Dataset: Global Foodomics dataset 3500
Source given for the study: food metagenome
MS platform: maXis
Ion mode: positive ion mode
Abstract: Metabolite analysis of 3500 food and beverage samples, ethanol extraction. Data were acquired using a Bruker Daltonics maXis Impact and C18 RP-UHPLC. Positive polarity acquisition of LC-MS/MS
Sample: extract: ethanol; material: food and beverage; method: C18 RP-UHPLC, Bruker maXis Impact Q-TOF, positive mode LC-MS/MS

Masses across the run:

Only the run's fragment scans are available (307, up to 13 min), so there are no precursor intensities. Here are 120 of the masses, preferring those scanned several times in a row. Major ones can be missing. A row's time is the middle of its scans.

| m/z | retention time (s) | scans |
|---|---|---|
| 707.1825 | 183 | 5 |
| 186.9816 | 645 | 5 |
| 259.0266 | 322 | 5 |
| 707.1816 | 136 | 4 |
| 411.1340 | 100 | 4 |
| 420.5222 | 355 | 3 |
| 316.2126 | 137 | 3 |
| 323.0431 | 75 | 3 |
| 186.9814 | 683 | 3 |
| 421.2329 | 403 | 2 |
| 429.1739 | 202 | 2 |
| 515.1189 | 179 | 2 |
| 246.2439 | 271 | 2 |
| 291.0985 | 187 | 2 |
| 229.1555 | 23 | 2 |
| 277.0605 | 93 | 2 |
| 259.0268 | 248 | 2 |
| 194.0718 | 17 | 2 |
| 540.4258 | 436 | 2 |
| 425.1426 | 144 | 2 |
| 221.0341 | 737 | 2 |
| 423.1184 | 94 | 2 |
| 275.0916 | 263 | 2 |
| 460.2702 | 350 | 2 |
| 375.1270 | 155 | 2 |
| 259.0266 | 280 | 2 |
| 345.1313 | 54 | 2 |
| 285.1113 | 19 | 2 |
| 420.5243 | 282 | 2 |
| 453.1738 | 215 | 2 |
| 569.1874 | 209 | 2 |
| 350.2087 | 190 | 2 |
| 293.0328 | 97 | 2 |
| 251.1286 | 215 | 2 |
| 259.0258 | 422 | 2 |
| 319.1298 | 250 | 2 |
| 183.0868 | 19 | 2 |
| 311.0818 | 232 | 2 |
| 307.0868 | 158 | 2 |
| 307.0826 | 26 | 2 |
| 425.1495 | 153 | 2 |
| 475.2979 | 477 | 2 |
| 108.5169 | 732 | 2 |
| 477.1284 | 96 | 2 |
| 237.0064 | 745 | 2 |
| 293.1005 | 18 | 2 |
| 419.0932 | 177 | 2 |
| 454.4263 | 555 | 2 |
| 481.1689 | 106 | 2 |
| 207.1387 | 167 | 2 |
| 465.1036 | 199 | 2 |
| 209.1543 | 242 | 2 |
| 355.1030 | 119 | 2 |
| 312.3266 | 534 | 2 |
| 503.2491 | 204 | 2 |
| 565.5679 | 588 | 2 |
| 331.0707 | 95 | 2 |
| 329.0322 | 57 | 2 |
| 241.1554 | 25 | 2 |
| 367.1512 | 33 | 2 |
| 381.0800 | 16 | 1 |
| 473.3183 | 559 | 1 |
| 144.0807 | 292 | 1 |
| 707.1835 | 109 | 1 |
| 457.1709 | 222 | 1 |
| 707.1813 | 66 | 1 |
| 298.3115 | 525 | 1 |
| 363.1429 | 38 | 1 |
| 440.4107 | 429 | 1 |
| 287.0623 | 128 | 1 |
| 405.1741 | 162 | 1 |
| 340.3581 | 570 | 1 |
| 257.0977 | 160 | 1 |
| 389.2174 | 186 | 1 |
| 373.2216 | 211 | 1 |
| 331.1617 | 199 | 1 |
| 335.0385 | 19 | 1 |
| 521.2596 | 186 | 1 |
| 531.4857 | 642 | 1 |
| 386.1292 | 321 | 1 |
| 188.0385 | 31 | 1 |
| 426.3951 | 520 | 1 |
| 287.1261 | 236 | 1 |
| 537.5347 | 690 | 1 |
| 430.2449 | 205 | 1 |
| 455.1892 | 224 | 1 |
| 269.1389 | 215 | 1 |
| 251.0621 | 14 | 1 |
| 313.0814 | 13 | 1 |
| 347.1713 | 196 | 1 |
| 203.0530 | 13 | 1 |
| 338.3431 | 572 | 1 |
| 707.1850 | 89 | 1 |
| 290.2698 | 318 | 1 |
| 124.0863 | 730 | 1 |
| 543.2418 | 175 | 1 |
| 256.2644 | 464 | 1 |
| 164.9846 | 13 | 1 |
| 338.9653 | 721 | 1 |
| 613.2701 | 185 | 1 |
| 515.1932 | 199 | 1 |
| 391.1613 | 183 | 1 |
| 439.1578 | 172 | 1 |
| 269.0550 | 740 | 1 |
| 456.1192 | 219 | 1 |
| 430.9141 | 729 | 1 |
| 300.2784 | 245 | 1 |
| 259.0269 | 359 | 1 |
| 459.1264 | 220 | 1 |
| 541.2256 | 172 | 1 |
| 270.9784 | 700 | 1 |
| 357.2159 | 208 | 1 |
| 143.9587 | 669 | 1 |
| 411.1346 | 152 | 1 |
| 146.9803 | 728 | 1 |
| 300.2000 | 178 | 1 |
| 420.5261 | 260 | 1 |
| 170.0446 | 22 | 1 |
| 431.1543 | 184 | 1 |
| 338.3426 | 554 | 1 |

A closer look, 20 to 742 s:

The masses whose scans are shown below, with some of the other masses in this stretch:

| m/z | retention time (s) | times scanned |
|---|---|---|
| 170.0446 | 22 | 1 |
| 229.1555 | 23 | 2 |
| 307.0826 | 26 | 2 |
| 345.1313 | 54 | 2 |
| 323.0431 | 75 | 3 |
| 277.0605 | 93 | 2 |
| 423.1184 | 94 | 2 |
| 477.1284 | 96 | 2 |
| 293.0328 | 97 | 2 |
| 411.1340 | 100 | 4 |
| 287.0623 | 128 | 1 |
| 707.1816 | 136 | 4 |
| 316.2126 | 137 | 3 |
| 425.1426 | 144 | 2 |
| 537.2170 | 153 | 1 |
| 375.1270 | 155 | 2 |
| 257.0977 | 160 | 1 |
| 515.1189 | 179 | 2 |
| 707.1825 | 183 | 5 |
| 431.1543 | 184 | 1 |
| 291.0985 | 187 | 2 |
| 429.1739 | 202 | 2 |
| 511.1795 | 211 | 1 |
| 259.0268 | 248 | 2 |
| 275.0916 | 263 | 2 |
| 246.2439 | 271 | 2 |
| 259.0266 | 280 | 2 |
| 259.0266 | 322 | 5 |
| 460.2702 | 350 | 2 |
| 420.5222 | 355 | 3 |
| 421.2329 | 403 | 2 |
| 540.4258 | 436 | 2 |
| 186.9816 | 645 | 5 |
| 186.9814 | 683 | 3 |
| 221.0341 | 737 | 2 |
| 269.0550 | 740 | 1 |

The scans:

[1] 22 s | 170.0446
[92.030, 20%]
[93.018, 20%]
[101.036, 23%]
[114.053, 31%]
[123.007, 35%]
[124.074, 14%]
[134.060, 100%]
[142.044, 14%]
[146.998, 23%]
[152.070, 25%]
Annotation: Ion formula probably C7H8NO4+. Much of the strong signal is not assigned to this ion.

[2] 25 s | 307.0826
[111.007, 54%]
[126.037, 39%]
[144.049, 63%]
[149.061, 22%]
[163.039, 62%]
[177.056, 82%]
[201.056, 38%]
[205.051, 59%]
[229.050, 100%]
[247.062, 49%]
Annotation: Ion formula probably C15H15O7+. The call may need more than this one scan.

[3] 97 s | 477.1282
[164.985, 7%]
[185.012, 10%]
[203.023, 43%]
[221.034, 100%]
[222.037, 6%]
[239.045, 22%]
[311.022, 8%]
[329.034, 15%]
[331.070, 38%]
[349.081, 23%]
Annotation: Likely metal adduct ion. A better scan would help confirm this. Estimated probability 0.69.

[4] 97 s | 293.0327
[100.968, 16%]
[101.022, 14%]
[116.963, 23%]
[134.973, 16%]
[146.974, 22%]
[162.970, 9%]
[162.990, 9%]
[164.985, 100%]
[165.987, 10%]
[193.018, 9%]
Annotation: Reads as iron adduct ion (FeC9H17O7+). Estimated probability 0.70.

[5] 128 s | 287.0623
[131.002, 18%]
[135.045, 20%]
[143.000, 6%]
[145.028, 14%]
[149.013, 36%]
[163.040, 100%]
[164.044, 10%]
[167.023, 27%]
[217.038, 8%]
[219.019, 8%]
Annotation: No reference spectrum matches. No confident formula.

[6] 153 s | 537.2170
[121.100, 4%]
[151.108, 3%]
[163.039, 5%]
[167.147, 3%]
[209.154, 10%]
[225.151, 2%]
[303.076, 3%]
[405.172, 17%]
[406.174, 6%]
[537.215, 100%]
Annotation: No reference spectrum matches. No confident formula. Precursor loses C5H8O4 to 405.172. By mass alone: 121.100 C9H13+.

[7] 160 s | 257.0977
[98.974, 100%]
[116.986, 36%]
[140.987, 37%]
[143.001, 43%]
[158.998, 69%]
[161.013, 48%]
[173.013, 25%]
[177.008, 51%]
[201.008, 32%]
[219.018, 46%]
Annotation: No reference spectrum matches. No confident formula.

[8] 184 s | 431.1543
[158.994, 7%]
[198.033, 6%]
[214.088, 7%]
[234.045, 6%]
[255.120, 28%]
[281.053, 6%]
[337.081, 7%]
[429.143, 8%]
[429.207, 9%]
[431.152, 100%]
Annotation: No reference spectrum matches. No confident formula. Precursor loses C6H8O6 to 255.120.

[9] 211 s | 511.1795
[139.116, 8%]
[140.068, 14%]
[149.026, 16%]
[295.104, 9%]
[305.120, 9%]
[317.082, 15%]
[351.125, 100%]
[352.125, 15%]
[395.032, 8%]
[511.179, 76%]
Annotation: Likely formula C22H32O12 ([M+Na]+, ion C22H32NaO12+). A better scan would help confirm this. Estimated probability 0.91.
Fragment ions: 511.179: C22H32NaO12+ (precursor); 351.125: C12H24NaO10+ loss of C10H8O2; 317.082: C11H18NaO9+ loss of C11H14O3; 305.120: C11H22NaO8+

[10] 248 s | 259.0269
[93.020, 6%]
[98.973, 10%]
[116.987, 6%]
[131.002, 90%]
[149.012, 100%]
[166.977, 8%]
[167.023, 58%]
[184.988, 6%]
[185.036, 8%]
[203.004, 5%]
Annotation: Likely metal adduct ion. Estimated probability 0.82.

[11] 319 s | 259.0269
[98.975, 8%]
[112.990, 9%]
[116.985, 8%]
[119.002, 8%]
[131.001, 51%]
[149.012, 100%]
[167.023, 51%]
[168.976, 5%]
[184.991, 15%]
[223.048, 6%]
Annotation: Likely metal adduct ion. Estimated probability 0.82.

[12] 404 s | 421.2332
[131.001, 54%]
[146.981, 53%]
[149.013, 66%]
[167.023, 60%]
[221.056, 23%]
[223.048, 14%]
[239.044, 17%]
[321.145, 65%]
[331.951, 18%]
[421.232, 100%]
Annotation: Likely Tri(butoxyethyl)phosphate, CCCCOCCOP(=O)(OCCOCCCC)OCCOCCCC (C18H39O7P, [M+Na]+). Estimated probability 0.83.
Fragment ions: 421.232: C18H39NaO7P+ (precursor); 321.145: C12H27NaO6P+ loss of C6H12O; 146.981: C2H5NaO4P+
Chance of each structure for C18H39O7P [M+Na]+: Tri(butoxyethyl)phosphate, CCCCOCCOP(=O)(OCCOCCCC)OCCOCCCC (83%); something else (17%)

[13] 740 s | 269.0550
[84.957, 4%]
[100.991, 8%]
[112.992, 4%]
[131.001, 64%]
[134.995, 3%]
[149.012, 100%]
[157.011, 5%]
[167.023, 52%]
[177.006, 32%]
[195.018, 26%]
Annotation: Likely metal adduct ion. Estimated probability 0.70.

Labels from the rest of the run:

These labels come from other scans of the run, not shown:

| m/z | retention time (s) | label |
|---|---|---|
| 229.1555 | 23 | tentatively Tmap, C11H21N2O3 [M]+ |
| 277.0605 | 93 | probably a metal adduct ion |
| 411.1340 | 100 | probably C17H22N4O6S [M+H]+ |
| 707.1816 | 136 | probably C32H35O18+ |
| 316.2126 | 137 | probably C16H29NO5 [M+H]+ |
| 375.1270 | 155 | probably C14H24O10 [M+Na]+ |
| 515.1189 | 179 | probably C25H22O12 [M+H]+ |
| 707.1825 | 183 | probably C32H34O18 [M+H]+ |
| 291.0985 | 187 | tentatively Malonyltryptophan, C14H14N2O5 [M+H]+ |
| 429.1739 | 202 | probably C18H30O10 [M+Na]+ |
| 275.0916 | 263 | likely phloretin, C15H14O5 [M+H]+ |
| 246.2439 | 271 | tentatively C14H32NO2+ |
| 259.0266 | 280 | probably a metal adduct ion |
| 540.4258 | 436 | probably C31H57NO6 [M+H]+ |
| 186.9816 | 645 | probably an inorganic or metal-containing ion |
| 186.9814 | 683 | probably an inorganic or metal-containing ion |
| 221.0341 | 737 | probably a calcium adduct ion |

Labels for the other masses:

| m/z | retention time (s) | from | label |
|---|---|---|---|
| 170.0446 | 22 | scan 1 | tentatively C7H8NO4+ (the spectrum may be mixed) |
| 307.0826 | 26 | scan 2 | tentatively C15H15O7+ |
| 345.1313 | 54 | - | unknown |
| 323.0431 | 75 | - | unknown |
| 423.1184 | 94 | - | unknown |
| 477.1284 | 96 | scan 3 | probably a metal adduct ion |
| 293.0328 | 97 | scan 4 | probably an iron adduct ion |
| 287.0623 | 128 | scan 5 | unknown |
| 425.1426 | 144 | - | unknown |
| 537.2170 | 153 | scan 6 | unknown |
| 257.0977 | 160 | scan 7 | unknown |
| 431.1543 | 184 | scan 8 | unknown |
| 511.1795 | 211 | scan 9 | probably C22H32O12 [M+Na]+ |
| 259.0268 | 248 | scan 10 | probably a metal adduct ion |
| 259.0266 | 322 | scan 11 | probably a metal adduct ion |
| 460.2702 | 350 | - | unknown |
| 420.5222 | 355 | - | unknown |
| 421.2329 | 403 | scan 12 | likely Tri(butoxyethyl)phosphate, C18H39O7P [M+Na]+, usually a lab contaminant |
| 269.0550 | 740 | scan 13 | probably a metal adduct ion |